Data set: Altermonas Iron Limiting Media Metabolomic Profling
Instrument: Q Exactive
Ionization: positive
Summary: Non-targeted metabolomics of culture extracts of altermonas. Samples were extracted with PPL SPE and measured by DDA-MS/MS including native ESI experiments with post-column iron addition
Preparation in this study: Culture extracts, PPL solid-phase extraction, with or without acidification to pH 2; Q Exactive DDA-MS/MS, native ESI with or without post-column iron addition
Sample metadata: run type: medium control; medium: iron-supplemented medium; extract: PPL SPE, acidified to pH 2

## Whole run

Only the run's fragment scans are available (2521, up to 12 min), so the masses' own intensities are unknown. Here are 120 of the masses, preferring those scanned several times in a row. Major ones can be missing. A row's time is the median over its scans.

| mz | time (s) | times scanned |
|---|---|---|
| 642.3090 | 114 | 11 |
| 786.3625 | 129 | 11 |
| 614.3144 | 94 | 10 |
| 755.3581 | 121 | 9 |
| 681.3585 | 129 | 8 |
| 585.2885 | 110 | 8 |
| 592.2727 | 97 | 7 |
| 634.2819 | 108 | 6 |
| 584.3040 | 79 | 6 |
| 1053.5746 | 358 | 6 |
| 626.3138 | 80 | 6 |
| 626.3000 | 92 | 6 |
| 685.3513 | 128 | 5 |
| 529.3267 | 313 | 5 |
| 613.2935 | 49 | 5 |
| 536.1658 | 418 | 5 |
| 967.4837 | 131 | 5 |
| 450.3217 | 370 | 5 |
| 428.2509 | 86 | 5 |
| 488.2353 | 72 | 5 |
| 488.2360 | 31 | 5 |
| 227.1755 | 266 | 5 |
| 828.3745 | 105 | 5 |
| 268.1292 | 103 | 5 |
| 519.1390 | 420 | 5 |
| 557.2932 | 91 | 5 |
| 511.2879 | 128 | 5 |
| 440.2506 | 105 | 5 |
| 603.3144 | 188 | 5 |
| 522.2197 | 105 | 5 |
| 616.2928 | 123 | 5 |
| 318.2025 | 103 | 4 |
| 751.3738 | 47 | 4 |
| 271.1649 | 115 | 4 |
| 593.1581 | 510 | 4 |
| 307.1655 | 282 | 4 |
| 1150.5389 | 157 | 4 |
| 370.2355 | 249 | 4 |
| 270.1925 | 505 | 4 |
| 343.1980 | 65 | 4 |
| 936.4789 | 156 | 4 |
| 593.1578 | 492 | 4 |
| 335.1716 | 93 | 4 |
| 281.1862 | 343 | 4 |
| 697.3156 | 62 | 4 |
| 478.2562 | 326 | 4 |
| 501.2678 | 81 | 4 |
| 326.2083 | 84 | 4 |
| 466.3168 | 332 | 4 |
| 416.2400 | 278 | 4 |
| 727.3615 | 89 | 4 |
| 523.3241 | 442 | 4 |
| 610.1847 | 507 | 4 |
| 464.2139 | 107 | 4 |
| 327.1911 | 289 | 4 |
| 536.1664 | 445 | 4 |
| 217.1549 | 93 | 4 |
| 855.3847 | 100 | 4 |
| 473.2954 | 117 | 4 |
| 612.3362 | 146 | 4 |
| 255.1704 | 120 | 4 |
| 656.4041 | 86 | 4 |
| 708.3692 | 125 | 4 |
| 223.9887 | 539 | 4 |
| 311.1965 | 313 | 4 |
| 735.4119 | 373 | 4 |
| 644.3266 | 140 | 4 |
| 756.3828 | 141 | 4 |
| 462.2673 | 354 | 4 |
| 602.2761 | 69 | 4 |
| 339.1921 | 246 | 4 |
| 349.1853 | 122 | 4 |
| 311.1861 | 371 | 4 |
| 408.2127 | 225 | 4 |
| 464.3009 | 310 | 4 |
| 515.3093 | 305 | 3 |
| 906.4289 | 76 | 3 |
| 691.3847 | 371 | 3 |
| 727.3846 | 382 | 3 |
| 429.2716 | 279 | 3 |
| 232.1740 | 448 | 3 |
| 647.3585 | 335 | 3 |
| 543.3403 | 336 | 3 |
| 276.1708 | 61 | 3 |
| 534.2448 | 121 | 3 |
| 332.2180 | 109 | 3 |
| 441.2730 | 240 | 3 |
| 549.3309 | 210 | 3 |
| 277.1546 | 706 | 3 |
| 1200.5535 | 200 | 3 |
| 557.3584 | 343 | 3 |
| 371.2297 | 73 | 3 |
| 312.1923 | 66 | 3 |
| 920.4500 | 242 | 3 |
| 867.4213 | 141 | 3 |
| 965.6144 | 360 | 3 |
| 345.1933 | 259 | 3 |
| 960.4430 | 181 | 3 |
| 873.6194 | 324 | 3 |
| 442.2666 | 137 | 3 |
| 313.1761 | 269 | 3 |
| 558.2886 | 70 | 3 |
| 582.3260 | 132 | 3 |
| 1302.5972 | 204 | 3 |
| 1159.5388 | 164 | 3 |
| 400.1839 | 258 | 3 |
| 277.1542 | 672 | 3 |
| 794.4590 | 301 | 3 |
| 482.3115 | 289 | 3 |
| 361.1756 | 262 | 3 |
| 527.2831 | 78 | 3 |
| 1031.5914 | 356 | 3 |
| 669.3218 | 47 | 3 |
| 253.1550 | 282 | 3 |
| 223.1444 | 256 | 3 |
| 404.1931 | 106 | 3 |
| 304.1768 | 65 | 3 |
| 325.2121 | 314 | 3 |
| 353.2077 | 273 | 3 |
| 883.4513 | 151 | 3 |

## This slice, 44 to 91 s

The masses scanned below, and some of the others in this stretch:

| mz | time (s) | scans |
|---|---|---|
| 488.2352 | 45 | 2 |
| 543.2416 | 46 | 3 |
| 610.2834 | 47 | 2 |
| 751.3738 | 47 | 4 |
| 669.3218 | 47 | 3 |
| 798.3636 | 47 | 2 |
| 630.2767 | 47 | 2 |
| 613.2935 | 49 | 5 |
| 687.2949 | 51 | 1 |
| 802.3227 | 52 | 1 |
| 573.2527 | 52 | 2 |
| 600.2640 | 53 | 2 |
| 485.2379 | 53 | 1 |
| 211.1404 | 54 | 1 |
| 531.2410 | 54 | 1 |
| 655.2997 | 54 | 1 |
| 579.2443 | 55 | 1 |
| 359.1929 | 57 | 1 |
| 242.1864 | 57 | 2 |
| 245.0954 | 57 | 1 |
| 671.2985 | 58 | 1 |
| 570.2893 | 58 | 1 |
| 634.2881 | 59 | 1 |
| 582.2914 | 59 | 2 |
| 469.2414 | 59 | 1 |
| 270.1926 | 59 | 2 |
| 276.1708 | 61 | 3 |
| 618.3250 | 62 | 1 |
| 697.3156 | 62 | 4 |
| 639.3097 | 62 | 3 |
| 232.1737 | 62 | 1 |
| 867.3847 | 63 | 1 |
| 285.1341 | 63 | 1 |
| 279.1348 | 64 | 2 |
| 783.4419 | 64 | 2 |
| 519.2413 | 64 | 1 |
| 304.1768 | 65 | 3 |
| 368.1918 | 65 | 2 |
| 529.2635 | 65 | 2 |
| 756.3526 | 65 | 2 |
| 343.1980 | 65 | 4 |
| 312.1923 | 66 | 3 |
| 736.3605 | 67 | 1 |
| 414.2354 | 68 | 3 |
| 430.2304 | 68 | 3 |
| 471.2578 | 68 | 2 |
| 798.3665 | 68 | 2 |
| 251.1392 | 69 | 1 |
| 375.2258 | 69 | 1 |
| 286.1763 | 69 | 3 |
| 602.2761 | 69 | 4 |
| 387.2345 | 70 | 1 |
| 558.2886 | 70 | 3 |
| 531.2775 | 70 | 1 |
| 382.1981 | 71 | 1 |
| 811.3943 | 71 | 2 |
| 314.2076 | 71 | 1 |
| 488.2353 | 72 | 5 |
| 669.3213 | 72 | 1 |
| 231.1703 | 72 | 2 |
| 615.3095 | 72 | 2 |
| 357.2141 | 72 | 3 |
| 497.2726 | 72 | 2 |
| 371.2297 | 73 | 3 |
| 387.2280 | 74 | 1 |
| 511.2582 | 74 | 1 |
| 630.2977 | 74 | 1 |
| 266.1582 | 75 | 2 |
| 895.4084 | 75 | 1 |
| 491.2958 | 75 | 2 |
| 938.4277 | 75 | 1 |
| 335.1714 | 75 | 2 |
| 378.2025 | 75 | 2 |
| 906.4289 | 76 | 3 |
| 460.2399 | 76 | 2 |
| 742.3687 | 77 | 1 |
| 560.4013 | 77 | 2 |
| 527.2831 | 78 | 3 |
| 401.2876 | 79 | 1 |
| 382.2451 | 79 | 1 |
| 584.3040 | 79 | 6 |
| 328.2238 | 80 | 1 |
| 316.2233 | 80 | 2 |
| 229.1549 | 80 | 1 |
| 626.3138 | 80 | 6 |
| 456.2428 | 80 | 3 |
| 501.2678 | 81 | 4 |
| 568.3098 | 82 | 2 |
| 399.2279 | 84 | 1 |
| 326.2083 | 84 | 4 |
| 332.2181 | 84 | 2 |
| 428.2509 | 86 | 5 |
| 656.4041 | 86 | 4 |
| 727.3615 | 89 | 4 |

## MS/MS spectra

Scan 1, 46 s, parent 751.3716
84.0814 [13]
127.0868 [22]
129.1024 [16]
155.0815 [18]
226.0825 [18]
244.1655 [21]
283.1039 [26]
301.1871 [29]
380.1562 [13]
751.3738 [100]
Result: C32H51N10O11+; most likely C32H50N10O11 as [M+H]+. No structure assigned. Estimated probability 0.73.
Peak formulas, by exact mass:
84.0814 C5H10N+
127.0868 C6H11N2O+
129.1024 C6H13N2O+
155.0815 C7H11N2O2+
226.0825 C9H12N3O4+
244.1655 C11H22N3O3+
283.1039 C11H15N4O5+
301.1871 C13H25N4O4+
751.3738 C32H51N10O11+ (precursor)

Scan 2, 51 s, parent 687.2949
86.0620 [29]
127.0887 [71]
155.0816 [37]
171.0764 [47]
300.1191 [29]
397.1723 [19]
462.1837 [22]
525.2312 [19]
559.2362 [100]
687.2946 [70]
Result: C27H43N8O13+; most likely C27H42N8O13 as [M+H]+. No structure assigned. Estimated probability 0.88. Likely class: Polypeptides.
Peak formulas, by exact mass:
155.0816 C7H11N2O2+
171.0764 C7H11N2O3+
300.1191 C12H18N3O6+
462.1837 C17H28N5O10+
559.2362 C22H35N6O11+
687.2946 C27H43N8O13+ (precursor)

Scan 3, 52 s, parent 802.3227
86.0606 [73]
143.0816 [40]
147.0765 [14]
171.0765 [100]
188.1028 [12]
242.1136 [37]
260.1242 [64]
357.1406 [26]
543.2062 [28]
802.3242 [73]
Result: By mass alone: 171.0765 C7H11N2O3+, 147.0765 C5H11N2O3+, 143.0816 C6H11N2O2+, 86.0606 C4H8NO+. Formula: undetermined. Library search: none.

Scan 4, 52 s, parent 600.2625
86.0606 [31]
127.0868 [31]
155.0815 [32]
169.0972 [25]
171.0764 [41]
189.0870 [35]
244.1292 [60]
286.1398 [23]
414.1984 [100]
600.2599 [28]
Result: C24H38N7O11+; most likely C24H37N7O11 as [M+H]+. No structure assigned. A better scan would help confirm this. Estimated probability 0.87.
Peak formulas, by exact mass:
86.0606 C4H8NO+
127.0868 C6H11N2O+
155.0815 C7H11N2O2+
169.0972 C8H13N2O2+
171.0764 C7H11N2O3+
189.0870 C7H13N2O4+
244.1292 C10H18N3O4+
286.1398 C12H20N3O5+
600.2599 C24H38N7O11+ (precursor)

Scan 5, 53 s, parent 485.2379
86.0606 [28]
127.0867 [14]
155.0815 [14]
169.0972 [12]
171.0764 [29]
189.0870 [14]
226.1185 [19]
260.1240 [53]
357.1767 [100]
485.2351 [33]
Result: C20H33N6O8+; most likely C20H32N6O8 as [M+H]+. No structure assigned. Estimated probability 0.72.
Peak formulas, by exact mass:
86.0606 C4H8NO+
127.0867 C6H11N2O+
155.0815 C7H11N2O2+
169.0972 C8H13N2O2+
171.0764 C7H11N2O3+
189.0870 C7H13N2O4+
226.1185 C10H16N3O3+
260.1240 C10H18N3O5+
357.1767 C15H25N4O6+
485.2351 C20H33N6O8+ (precursor)

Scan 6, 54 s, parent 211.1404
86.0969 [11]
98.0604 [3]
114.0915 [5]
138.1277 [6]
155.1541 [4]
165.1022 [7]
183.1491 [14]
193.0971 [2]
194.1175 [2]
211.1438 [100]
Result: By mass alone: 155.1541 C9H19N2+, 138.1277 C9H16N+, 114.0915 C6H12NO+, 86.0969 C5H12N+. Commonly read as 86.0969 (leucine or isoleucine immonium), though other structures fit. Formula: undetermined. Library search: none.

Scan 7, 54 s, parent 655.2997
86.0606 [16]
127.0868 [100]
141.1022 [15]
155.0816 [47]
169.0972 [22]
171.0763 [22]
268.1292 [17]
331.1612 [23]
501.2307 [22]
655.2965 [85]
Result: By mass alone: 171.0763 C7H11N2O3+, 169.0972 C8H13N2O2+, 155.0816 C7H11N2O2+, 141.1022 C7H13N2O+, 127.0868 C6H11N2O+, 86.0606 C4H8NO+. Formula: undetermined. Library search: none.

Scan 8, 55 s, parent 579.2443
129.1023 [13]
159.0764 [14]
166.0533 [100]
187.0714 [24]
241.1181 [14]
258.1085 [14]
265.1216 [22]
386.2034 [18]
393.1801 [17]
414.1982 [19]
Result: C22H39N6O10S+; most likely C22H38N6O10S as [M+H]+. No structure assigned. Estimated probability 0.81.
Peak formulas, by exact mass:
129.1023 C6H13N2O+
159.0764 C6H11N2O3+
166.0533 C5H12NO3S+
187.0714 C7H11N2O4+
241.1181 C11H17N2O4+
258.1085 C10H16N3O5+
393.1801 C15H29N4O6S+
414.1982 C17H28N5O7+

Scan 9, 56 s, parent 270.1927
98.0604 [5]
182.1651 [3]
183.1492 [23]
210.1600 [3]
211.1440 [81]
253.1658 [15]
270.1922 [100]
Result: [M+H]+ of C12H23N5O2; a weak lead is cyclo(L-Leu-Arg), CC(C)CC1NC(=O)C(CCCNC(=N)N)NC1=O or something close to it. Estimated probability 0.51. Likely class: Carboxylic acids and derivatives.
Peak formulas, by exact mass:
98.0604 C5H8NO+
183.1492 C10H19N2O+ (C2H5N3O lost)
210.1600 C11H20N3O+ (CH4N2O lost)
211.1440 C11H19N2O2+ (CH5N3 lost)
253.1658 C12H21N4O2+ (NH3 lost)
270.1922 C12H24N5O2+ (precursor)
Possible structures for C12H23N5O2 [M+H]+ (probability):
cyclo(L-Leu-Arg), CC(C)CC1NC(=O)C(CCCNC(=N)N)NC1=O 0.36
CCC(C)C1NC(=O)C(CCCNC(=N)N)NC1=O (in silico) 0.08
not listed 0.56

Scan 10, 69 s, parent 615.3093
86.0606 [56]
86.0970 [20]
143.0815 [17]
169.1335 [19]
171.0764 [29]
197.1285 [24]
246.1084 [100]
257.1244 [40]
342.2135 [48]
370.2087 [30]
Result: Tentative composition C25H43N8O10+. Estimated probability 0.65.
Peak formulas, by exact mass:
86.0606 C4H8NO+
86.0970 C5H12N+
143.0815 C6H11N2O2+
169.1335 C9H17N2O+
171.0764 C7H11N2O3+
197.1285 C10H17N2O2+
246.1084 C9H16N3O5+

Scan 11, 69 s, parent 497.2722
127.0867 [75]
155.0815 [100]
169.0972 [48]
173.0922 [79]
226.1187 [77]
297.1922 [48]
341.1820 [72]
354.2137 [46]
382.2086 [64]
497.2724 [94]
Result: C22H37N6O7+; most likely C22H36N6O7 as [M+H]+. No structure assigned. Estimated probability 0.73.
Peak formulas, by exact mass:
127.0867 C6H11N2O+
155.0815 C7H11N2O2+
169.0972 C8H13N2O2+
173.0922 C7H13N2O3+
226.1187 C10H16N3O3+
341.1820 C15H25N4O5+
354.2137 C16H28N5O4+
382.2086 C17H28N5O5+
497.2724 C22H37N6O7+ (precursor)
Possible structures for C22H36N6O7 [M+H]+ (probability):
CC(NC(=O)C1CCCN1C(=O)CNC(=O)C(N)C(C)C)C(=O)NCC(=O)N1CCCC1C(=O)O (in silico) 0.10
not listed 0.90

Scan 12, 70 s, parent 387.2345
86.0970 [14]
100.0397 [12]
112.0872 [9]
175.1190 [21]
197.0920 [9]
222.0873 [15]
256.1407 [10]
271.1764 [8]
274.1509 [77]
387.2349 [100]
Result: C16H31N6O5+; most likely C16H30N6O5 as [M+H]+. No structure assigned. Estimated probability 0.77.
Peak formulas, by exact mass:
86.0970 C5H12N+
100.0397 C4H6NO2+
112.0872 C5H10N3+
175.1190 C6H15N4O2+
197.0920 C9H13N2O3+
256.1407 C10H18N5O3+
271.1764 C12H23N4O3+
274.1509 C10H20N5O4+
387.2349 C16H31N6O5+ (precursor)

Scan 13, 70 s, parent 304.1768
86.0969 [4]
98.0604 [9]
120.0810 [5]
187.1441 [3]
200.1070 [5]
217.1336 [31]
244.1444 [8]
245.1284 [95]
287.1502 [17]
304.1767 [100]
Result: [M+H]+ of C15H21N5O2; a weak lead is N=C(N)NCCCC1NC(=O)C(Cc2ccccc2)NC1=O or something close to it. Estimated probability 0.58. Likely class: Carboxylic acids and derivatives.
Peak formulas, by exact mass:
98.0604 C5H8NO+
120.0810 C8H10N+
200.1070 C13H14NO+
217.1336 C13H17N2O+ (C2H5N3O lost)
244.1444 C14H18N3O+ (CH4N2O lost)
245.1284 C14H17N2O2+ (CH5N3 lost)
287.1502 C15H19N4O2+ (NH3 lost)
304.1767 C15H22N5O2+ (precursor)

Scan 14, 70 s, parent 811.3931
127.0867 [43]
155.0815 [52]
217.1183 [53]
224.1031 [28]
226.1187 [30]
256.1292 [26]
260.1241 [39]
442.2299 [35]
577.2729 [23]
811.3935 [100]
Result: C34H55N10O13+; most likely C34H54N10O13 as [M+H]+. No structure assigned. Estimated probability 0.78.
Peak formulas, by exact mass:
127.0867 C6H11N2O+
155.0815 C7H11N2O2+
217.1183 C9H17N2O4+
224.1031 C10H14N3O3+
226.1187 C10H16N3O3+
256.1292 C11H18N3O4+
260.1241 C10H18N3O5+
811.3935 C34H55N10O13+ (precursor)
Possible structures for C34H54N10O13 [M+H]+ (probability):
CC(N)C(=O)NCC(=O)N1CCCC1C(=O)NC(CO)C(=O)NCC(=O)N1CCCC1C(=O)NC(C)C(=O)NCC(=O)N1CCCC1C(=O)NC(C(=O)O)C(C)O (in silico) 0.13
not listed 0.87

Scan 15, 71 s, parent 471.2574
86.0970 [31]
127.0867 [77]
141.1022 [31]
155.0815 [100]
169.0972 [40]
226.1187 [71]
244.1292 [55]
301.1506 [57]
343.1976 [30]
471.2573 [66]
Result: Tentative composition C20H35N6O7+. Another ion of the same compound would help confirm this. Estimated probability 0.73.
Peak formulas, by exact mass:
86.0970 C5H12N+
127.0867 C6H11N2O+
141.1022 C7H13N2O+
155.0815 C7H11N2O2+
169.0972 C8H13N2O2+
226.1187 C10H16N3O3+
244.1292 C10H18N3O4+
301.1506 C12H21N4O5+
343.1976 C15H27N4O5+
471.2573 C20H35N6O7+ (precursor)

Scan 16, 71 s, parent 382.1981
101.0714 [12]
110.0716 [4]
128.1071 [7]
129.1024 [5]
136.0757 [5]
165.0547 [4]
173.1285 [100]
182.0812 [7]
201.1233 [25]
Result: [M+H]+ of C18H27N3O6; a weak lead is Thr-Val-Tyr, CC(C)C(NC(=O)C(N)C(C)O)C(=O)NC(Cc1ccc(O)cc1)C(=O)O or something close to it. Estimated probability 0.53.
Peak formulas, by exact mass:
101.0714 C4H9N2O+
128.1071 C7H14NO+
129.1024 C6H13N2O+
136.0757 C8H10NO+
173.1285 C8H17N2O2+
182.0812 C9H12NO3+
201.1233 C9H17N2O3+
Possible structures for C18H27N3O6 [M+H]+ (probability):
Thr-Val-Tyr, CC(C)C(NC(=O)C(N)C(C)O)C(=O)NC(Cc1ccc(O)cc1)C(=O)O 0.40
not listed 0.60

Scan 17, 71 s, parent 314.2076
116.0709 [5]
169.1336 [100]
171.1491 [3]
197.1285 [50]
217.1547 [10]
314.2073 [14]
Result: [M+H]+ of C15H27N3O4; a weak lead is Pro-Val-Val, CC(C)C(NC(=O)C(NC(=O)C1CCCN1)C(C)C)C(=O)O or something close to it. Estimated probability 0.52. Likely class: Polypeptides.
Peak formulas, by exact mass:
116.0709 C5H10NO2+
169.1336 C9H17N2O+
197.1285 C10H17N2O2+
217.1547 C10H21N2O3+ (C5H7NO lost)
314.2073 C15H28N3O4+ (precursor)
Possible structures for C15H27N3O4 [M+H]+ (probability):
Pro-Val-Val, CC(C)C(NC(=O)C(NC(=O)C1CCCN1)C(C)C)C(=O)O 0.46
not listed 0.54

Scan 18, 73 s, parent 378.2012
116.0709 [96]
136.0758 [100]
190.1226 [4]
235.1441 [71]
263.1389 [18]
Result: C19H28N3O5+; most likely C19H27N3O5 as [M+H]+. No structure assigned. Estimated probability 0.98. Likely class: Carboxylic acids and derivatives.
Peak formulas, by exact mass:
116.0709 C5H10NO2+
136.0758 C8H10NO+
235.1441 C13H19N2O2+
263.1389 C14H19N2O3+
Possible structures for C19H27N3O5 [M+H]+ (probability):
Val-Tyr-Pro, CC(C)C(N)C(=O)NC(Cc1ccc(O)cc1)C(=O)N1CCCC1C(=O)O 0.27
Tyr-Val-Pro, CC(C)C(NC(=O)C(N)Cc1ccc(O)cc1)C(=O)N1CCCC1C(=O)O 0.20
not listed 0.53

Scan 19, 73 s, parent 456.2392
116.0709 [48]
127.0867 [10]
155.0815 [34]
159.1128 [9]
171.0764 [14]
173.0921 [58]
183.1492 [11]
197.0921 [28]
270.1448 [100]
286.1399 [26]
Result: By mass alone: 173.0921 C7H13N2O3+, 171.0764 C7H11N2O3+, 159.1128 C7H15N2O2+, 155.0815 C7H11N2O2+, 127.0867 C6H11N2O+, 116.0709 C5H10NO2+. Formula: undetermined. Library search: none.

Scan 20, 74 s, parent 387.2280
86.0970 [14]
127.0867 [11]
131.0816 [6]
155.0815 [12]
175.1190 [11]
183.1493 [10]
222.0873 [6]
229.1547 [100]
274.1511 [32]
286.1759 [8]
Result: By mass alone: 155.0815 C7H11N2O2+, 131.0816 C5H11N2O2+, 127.0867 C6H11N2O+, 86.0970 C5H12N+. Formula: undetermined. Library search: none.

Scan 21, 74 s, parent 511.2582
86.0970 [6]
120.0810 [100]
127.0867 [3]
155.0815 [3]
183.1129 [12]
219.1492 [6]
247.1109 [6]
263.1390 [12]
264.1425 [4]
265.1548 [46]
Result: By mass alone: 120.0810 C8H10N+, 86.0970 C5H12N+. Commonly read as 120.0810 (phenylalanine immonium), though other structures fit. Formula candidates: C24H39N4O6S+, score 0.09. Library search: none.

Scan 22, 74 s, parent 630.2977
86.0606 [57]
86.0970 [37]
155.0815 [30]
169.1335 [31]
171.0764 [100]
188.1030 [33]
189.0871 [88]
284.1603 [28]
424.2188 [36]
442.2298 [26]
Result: By mass alone: 171.0764 C7H11N2O3+, 169.1335 C9H17N2O+, 155.0815 C7H11N2O2+, 86.0970 C5H12N+, 86.0606 C4H8NO+. Commonly read as 86.0970 (leucine or isoleucine immonium), though other structures fit. Formula: undetermined. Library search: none.

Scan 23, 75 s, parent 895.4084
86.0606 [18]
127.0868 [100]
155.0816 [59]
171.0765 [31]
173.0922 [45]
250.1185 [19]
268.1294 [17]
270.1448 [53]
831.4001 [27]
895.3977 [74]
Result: By mass alone: 173.0922 C7H13N2O3+, 171.0765 C7H11N2O3+, 155.0816 C7H11N2O2+, 127.0868 C6H11N2O+, 86.0606 C4H8NO+. Formula: undetermined. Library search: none.

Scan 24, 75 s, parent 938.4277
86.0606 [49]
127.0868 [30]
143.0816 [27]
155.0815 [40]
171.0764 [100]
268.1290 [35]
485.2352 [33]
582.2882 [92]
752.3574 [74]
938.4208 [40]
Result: Tentative composition C39H60N11O16+. Estimated probability 0.67.
Peak formulas, by exact mass:
86.0606 C4H8NO+
127.0868 C6H11N2O+
143.0816 C6H11N2O2+
155.0815 C7H11N2O2+
171.0764 C7H11N2O3+
268.1290 C12H18N3O4+
938.4208 C39H60N11O16+ (precursor)

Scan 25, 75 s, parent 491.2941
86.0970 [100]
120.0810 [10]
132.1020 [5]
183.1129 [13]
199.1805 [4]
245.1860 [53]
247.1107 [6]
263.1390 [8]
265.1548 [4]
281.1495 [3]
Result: Formula candidates: C27H43N2O4S+, score 0.67. If C27H43N2O4S+: assigned ions: 265.1548 C14H21N2O3+, 263.1390 C14H19N2O3+, 247.1107 C10H19N2O3S+, 245.1860 C12H25N2O3+, 199.1805 C11H23N2O+, 183.1129 C9H15N2O2+, 132.1020 C6H14NO2+, 120.0810 C8H10N+, 86.0970 C5H12N+. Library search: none.

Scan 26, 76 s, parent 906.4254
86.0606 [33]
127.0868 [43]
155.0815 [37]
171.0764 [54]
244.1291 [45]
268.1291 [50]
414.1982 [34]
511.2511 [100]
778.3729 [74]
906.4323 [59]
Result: By mass alone: 171.0764 C7H11N2O3+, 155.0815 C7H11N2O2+, 127.0868 C6H11N2O+, 86.0606 C4H8NO+. Formula: undetermined. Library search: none.

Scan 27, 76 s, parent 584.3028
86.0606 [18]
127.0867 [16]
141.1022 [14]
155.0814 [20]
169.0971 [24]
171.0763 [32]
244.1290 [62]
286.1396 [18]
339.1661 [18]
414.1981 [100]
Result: Tentative composition C25H42N7O9+. Estimated probability 0.64.
Peak formulas, by exact mass:
86.0606 C4H8NO+
127.0867 C6H11N2O+
141.1022 C7H13N2O+
155.0814 C7H11N2O2+
169.0971 C8H13N2O2+
171.0763 C7H11N2O3+
244.1290 C10H18N3O4+
286.1396 C12H20N3O5+
414.1981 C17H28N5O7+

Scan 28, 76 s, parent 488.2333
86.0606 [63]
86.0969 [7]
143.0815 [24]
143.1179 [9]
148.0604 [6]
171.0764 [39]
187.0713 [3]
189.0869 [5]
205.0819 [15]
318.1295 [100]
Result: [M+H]+ of C20H33N5O9; a weak lead is CC(C)CC(NC(=O)CN)C(=O)N1CC(O)CC1C(=O)NCC(=O)NC(CCC(=O)O)C(=O)O or something close to it. Estimated probability 0.52. Likely class: Carboxylic acids and derivatives.
Peak formulas, by exact mass:
86.0606 C4H8NO+
86.0969 C5H12N+
143.0815 C6H11N2O2+
143.1179 C7H15N2O+
148.0604 C5H10NO4+
171.0764 C7H11N2O3+
189.0869 C7H13N2O4+
205.0819 C7H13N2O5+
318.1295 C12H20N3O7+
Possible structures for C20H33N5O9 [M+H]+ (probability):
CC(C)CC(NC(=O)CN)C(=O)N1CC(O)CC1C(=O)NCC(=O)NC(CCC(=O)O)C(=O)O 0.41
CCC(C)C(NC(=O)CN)C(=O)N1CC(O)CC1C(=O)NCC(=O)NC(CCC(=O)O)C(=O)O (in silico) 0.04
not listed 0.55

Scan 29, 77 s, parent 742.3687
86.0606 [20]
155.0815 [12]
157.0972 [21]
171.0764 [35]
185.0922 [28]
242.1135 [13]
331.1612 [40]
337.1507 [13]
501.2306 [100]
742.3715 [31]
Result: By mass alone: 171.0764 C7H11N2O3+, 157.0972 C7H13N2O2+, 155.0815 C7H11N2O2+, 86.0606 C4H8NO+. Formula: undetermined. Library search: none.

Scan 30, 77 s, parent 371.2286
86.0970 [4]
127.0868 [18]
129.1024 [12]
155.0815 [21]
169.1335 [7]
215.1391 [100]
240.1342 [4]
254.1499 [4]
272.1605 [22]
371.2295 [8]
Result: Tentative composition C17H31N4O5+. A better scan would help confirm this. Estimated probability 0.89.
Peak formulas, by exact mass:
127.0868 C6H11N2O+
129.1024 C6H13N2O+
155.0815 C7H11N2O2+
169.1335 C9H17N2O+
215.1391 C10H19N2O3+
254.1499 C12H20N3O3+
272.1605 C12H22N3O4+ (C5H9NO lost)
371.2295 C17H31N4O5+ (precursor)
Possible structures (probability):
Glu-Lys-Leu, CC(C)CC(NC(=O)C(CCCCN)NC(=O)C(N)CCC(=O)O)C(=O)O as [M+H-H2O]+ 0.04
CC(C)CC(NC(=O)C(CCCCN)NC(=O)C1CCC(=O)N1)C(=O)O as [M+H]+ (in silico) 0.03
Glu-Lys-Ile, CCC(C)C(NC(=O)C(CCCCN)NC(=O)C(N)CCC(=O)O)C(=O)O as [M+H-H2O]+ 0.03
not listed 0.90

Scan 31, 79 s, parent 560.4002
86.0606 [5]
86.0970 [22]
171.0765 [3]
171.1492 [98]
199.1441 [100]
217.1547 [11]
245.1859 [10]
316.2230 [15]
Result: By mass alone: 171.1492 C9H19N2O+, 86.0970 C5H12N+. Commonly read as 86.0970 (leucine or isoleucine immonium), though other structures fit. Formula: undetermined. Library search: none.

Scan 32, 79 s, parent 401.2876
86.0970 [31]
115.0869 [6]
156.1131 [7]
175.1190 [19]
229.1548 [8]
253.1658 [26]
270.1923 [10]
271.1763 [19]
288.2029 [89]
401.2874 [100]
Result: [M+H]+ of C18H36N6O4; a weak lead is Ile-Arg-Leu, CCC(C)C(N)C(=O)NC(CCCN=C(N)N)C(=O)NC(CC(C)C)C(=O)O or something close to it. Estimated probability 0.52. Likely class: Polypeptides.
Peak formulas, by exact mass:
86.0970 C5H12N+
115.0869 C5H11N2O+
156.1131 C7H14N3O+
175.1190 C6H15N4O2+
229.1548 C11H21N2O3+
253.1658 C12H21N4O2+
270.1923 C12H24N5O2+
271.1763 C12H23N4O3+
288.2029 C12H26N5O3+
401.2874 C18H37N6O4+ (precursor)

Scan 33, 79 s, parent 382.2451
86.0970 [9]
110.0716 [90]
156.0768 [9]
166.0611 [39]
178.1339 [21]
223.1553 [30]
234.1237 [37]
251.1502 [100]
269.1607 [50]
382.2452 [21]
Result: [M+H]+ of C18H31N5O4; a weak lead is CCC(C)C(N)C(=O)NC(Cc1cnc[nH]1)C(=O)NC(CC(C)C)C(=O)O or something close to it. Estimated probability 0.52. Likely class: Polypeptides.
Peak formulas, by exact mass:
86.0970 C5H12N+
110.0716 C5H8N3+
156.0768 C6H10N3O2+
166.0611 C7H8N3O2+
178.1339 C10H16N3+
223.1553 C11H19N4O+
234.1237 C12H16N3O2+
251.1502 C12H19N4O2+
269.1607 C12H21N4O3+
382.2452 C18H32N5O4+ (precursor)

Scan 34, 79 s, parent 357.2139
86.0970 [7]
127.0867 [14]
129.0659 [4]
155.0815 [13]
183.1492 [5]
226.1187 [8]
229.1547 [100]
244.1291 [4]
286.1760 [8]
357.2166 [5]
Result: [M+H]+ of C16H28N4O5; a weak lead is CCC(C)C(NC(=O)C1CCCN1C(=O)CNC(=O)C(C)N)C(=O)O or something close to it. Estimated probability 0.52. Likely class: Polypeptides.
Peak formulas, by exact mass:
86.0970 C5H12N+
127.0867 C6H11N2O+
129.0659 C5H9N2O2+
155.0815 C7H11N2O2+
183.1492 C10H19N2O+
226.1187 C10H16N3O3+
229.1547 C11H21N2O3+
244.1291 C10H18N3O4+
286.1760 C13H24N3O4+ (C3H5NO lost)
357.2166 C16H29N4O5+ (precursor)
Possible structures for C16H28N4O5 [M+H]+ (probability):
CCC(C)C(NC(=O)C1CCCN1C(=O)CNC(=O)C(C)N)C(=O)O 0.34
CC(C)CC(NC(=O)C1CCCN1C(=O)CNC(=O)C(C)N)C(=O)O (in silico) 0.04
not listed 0.62

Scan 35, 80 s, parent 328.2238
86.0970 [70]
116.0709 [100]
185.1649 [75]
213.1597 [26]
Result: C16H30N3O4+; most likely C16H29N3O4 as [M+H]+. No structure assigned. Estimated probability 0.98. Likely class: Carboxylic acids and derivatives.
Peak formulas, by exact mass:
86.0970 C5H12N+
116.0709 C5H10NO2+
185.1649 C10H21N2O+
213.1597 C11H21N2O2+
Possible structures for C16H29N3O4 [M+H]+ (probability):
Ile-Val-Pro, CCC(C)C(N)C(=O)NC(C(=O)N1CCCC1C(=O)O)C(C)C 0.10
Val-Ile-Pro, CCC(C)C(NC(=O)C(N)C(C)C)C(=O)N1CCCC1C(=O)O 0.08
Leu-Val-Pro, CC(C)CC(N)C(=O)NC(C(=O)N1CCCC1C(=O)O)C(C)C 0.06
Val-Leu-Pro, CC(C)CC(NC(=O)C(N)C(C)C)C(=O)N1CCCC1C(=O)O 0.04
not listed 0.72

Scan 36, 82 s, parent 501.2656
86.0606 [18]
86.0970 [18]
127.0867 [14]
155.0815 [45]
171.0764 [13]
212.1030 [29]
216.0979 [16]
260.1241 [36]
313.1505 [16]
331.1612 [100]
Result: C21H37N6O8+; most likely C21H36N6O8 as [M+H]+. No structure assigned. Estimated probability 0.88. Likely class: Polypeptides.
Peak formulas, by exact mass:
86.0606 C4H8NO+
86.0970 C5H12N+
127.0867 C6H11N2O+
155.0815 C7H11N2O2+
171.0764 C7H11N2O3+
212.1030 C9H14N3O3+
216.0979 C8H14N3O4+
260.1241 C10H18N3O5+
313.1505 C13H21N4O5+
331.1612 C13H23N4O6+

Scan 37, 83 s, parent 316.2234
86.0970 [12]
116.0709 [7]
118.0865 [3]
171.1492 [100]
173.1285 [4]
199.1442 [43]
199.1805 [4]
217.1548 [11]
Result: [M+H]+ of C15H29N3O4; a weak lead is CC(C)C(N)C(=O)NC(C(=O)NC(C(=O)O)C(C)C)C(C)C or something close to it. Estimated probability 0.51.
Peak formulas, by exact mass:
86.0970 C5H12N+
116.0709 C5H10NO2+
171.1492 C9H19N2O+
173.1285 C8H17N2O2+
199.1442 C10H19N2O2+
199.1805 C11H23N2O+
217.1548 C10H21N2O3+ (C5H9NO lost)
Possible structures for C15H29N3O4 [M+H]+ (probability):
CC(C)C(N)C(=O)NC(C(=O)NC(C(=O)O)C(C)C)C(C)C 0.44
not listed 0.56

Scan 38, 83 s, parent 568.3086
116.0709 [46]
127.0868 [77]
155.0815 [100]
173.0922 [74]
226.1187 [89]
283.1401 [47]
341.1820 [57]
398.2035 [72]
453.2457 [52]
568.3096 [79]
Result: C25H42N7O8+; most likely C25H41N7O8 as [M+H]+. No structure assigned. Estimated probability 0.78.
Peak formulas, by exact mass:
116.0709 C5H10NO2+
127.0868 C6H11N2O+
155.0815 C7H11N2O2+
173.0922 C7H13N2O3+
226.1187 C10H16N3O3+
341.1820 C15H25N4O5+
398.2035 C17H28N5O6+
453.2457 C20H33N6O6+
568.3096 C25H42N7O8+ (precursor)

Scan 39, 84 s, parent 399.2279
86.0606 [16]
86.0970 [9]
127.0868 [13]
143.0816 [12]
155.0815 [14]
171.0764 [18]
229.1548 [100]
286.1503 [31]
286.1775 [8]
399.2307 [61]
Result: By mass alone: 171.0764 C7H11N2O3+, 155.0815 C7H11N2O2+, 143.0816 C6H11N2O2+, 127.0868 C6H11N2O+, 86.0970 C5H12N+, 86.0606 C4H8NO+. Formula: undetermined. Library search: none.

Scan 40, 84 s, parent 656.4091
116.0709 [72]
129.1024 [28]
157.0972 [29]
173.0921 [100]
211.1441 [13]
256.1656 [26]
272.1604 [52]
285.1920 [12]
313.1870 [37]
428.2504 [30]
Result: By mass alone: 173.0921 C7H13N2O3+, 157.0972 C7H13N2O2+, 129.1024 C6H13N2O+, 116.0709 C5H10NO2+. Formula: undetermined. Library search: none.

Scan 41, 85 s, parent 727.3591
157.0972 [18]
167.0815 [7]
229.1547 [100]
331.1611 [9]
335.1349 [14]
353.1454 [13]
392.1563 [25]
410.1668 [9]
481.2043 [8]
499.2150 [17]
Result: By mass alone: 167.0815 C8H11N2O2+, 157.0972 C7H13N2O2+. Formula: undetermined. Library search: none.

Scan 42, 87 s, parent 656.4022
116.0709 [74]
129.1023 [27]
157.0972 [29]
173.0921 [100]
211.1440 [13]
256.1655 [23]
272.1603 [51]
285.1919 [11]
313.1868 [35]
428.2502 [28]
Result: By mass alone: 173.0921 C7H13N2O3+, 157.0972 C7H13N2O2+, 129.1023 C6H13N2O+, 116.0709 C5H10NO2+. Formula: undetermined. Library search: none.

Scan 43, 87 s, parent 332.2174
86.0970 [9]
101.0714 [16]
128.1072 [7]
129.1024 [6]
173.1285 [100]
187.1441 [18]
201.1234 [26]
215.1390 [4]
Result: C15H30N3O5+; most likely C15H29N3O5 as [M+H]+. No structure assigned. Estimated probability 0.96.
Peak formulas, by exact mass:
86.0970 C5H12N+
101.0714 C4H9N2O+
128.1072 C7H14NO+
129.1024 C6H13N2O+
173.1285 C8H17N2O2+
187.1441 C9H19N2O2+
201.1234 C9H17N2O3+
215.1390 C10H19N2O3+
Possible structures for C15H29N3O5 [M+H]+ (probability):
Thr-Val-Leu, CC(C)CC(NC(=O)C(NC(=O)C(N)C(C)O)C(C)C)C(=O)O 0.21
Thr-Val-Ile, CCC(C)C(NC(=O)C(NC(=O)C(N)C(C)O)C(C)C)C(=O)O 0.09
not listed 0.70

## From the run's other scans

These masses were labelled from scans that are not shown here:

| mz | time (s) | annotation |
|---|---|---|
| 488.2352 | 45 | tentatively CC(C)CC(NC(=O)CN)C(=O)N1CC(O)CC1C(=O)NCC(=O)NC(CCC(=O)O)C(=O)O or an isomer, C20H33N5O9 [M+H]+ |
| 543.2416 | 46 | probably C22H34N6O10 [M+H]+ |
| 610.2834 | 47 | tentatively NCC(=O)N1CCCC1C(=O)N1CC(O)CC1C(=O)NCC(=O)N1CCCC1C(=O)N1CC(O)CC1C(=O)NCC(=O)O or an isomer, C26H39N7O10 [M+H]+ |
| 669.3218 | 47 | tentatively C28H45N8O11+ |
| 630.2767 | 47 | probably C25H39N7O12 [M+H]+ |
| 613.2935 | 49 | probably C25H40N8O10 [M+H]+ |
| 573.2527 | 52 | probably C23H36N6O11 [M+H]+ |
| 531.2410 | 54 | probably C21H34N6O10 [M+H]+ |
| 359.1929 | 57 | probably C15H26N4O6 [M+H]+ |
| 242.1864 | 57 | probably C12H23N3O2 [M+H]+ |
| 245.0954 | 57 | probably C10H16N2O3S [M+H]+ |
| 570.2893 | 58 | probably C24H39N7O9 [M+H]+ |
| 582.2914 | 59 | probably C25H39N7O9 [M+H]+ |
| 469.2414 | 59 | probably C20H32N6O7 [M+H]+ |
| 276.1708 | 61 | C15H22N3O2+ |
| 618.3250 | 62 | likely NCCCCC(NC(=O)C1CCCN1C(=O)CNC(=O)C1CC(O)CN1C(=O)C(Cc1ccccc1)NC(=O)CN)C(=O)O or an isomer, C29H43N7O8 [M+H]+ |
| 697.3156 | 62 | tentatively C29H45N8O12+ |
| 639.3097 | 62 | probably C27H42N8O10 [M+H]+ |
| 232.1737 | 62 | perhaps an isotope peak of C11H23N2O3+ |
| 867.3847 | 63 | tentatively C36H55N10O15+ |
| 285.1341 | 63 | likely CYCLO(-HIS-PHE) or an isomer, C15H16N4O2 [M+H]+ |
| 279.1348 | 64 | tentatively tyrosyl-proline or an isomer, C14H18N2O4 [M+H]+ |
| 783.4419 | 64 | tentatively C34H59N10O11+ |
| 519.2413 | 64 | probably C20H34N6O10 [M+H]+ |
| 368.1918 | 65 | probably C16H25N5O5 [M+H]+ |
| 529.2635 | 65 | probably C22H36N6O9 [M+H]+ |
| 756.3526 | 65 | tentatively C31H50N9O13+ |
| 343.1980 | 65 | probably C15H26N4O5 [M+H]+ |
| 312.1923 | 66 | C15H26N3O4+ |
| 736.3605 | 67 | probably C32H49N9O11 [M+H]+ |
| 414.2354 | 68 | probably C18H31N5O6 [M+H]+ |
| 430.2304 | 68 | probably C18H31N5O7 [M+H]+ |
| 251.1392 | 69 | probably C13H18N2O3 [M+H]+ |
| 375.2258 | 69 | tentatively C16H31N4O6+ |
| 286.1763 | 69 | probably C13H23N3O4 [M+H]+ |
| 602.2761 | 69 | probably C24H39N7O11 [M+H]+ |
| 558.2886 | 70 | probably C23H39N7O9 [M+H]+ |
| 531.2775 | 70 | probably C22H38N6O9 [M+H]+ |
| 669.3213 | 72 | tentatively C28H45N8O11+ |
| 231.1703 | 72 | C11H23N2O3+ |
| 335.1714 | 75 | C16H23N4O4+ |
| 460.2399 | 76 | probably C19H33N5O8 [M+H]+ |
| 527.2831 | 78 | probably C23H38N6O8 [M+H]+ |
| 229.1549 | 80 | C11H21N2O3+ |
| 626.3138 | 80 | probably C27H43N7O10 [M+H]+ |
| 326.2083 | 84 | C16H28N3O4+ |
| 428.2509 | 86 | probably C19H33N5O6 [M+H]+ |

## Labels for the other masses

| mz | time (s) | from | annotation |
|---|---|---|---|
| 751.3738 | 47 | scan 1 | probably C32H50N10O11 [M+H]+ |
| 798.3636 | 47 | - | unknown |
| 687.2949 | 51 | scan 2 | probably C27H42N8O13 [M+H]+ |
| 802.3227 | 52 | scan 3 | unknown |
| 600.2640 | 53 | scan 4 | probably C24H37N7O11 [M+H]+ |
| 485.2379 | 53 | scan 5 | probably C20H32N6O8 [M+H]+ |
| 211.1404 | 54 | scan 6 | unknown |
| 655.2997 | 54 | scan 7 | unknown |
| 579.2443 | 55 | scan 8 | probably C22H38N6O10S [M+H]+ |
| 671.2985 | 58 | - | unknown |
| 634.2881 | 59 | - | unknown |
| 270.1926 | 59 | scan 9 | tentatively cyclo(L-Leu-Arg) or an isomer, C12H23N5O2 [M+H]+ |
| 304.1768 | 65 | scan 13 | tentatively N=C(N)NCCCC1NC(=O)C(Cc2ccccc2)NC1=O or an isomer, C15H21N5O2 [M+H]+ |
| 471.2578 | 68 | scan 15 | tentatively C20H35N6O7+ |
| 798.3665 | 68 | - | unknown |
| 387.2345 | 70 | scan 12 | probably C16H30N6O5 [M+H]+ |
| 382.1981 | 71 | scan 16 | tentatively Thr-Val-Tyr or an isomer, C18H27N3O6 [M+H]+ |
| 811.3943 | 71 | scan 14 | probably C34H54N10O13 [M+H]+ |
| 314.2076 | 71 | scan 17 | tentatively Pro-Val-Val or an isomer, C15H27N3O4 [M+H]+ |
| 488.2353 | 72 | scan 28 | tentatively CC(C)CC(NC(=O)CN)C(=O)N1CC(O)CC1C(=O)NCC(=O)NC(CCC(=O)O)C(=O)O or an isomer, C20H33N5O9 [M+H]+ |
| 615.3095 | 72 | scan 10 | tentatively C25H43N8O10+ |
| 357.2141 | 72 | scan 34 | tentatively CCC(C)C(NC(=O)C1CCCN1C(=O)CNC(=O)C(C)N)C(=O)O or an isomer, C16H28N4O5 [M+H]+ |
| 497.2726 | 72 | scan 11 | probably C22H36N6O7 [M+H]+ |
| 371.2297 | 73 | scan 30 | tentatively C17H31N4O5+ |
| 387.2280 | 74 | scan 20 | unknown |
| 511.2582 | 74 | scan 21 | unknown |
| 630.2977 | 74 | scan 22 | unknown |
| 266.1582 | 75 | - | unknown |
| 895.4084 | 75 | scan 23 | unknown |
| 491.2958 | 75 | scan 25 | unknown |
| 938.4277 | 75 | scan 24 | tentatively C39H60N11O16+ |
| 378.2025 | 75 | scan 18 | probably C19H27N3O5 [M+H]+ |
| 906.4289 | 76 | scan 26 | unknown |
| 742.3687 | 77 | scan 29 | unknown |
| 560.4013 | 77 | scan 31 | unknown |
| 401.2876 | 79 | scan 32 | tentatively Ile-Arg-Leu or an isomer, C18H36N6O4 [M+H]+ |
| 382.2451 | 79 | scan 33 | tentatively CCC(C)C(N)C(=O)NC(Cc1cnc[nH]1)C(=O)NC(CC(C)C)C(=O)O or an isomer, C18H31N5O4 [M+H]+ |
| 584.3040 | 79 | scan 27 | tentatively C25H42N7O9+ |
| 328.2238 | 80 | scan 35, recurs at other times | probably C16H29N3O4 [M+H]+ (perhaps background, or a peak's tail) |
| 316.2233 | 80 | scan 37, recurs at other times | tentatively CC(C)C(N)C(=O)NC(C(=O)NC(C(=O)O)C(C)C)C(C)C or an isomer, C15H29N3O4 [M+H]+ (perhaps background, or a peak's tail) |
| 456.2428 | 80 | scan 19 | unknown |
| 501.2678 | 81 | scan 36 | probably C21H36N6O8 [M+H]+ |
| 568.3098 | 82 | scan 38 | probably C25H41N7O8 [M+H]+ |
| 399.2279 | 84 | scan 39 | unknown |
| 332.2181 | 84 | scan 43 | probably C15H29N3O5 [M+H]+ |
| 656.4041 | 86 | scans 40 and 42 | unknown |
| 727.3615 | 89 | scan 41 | unknown |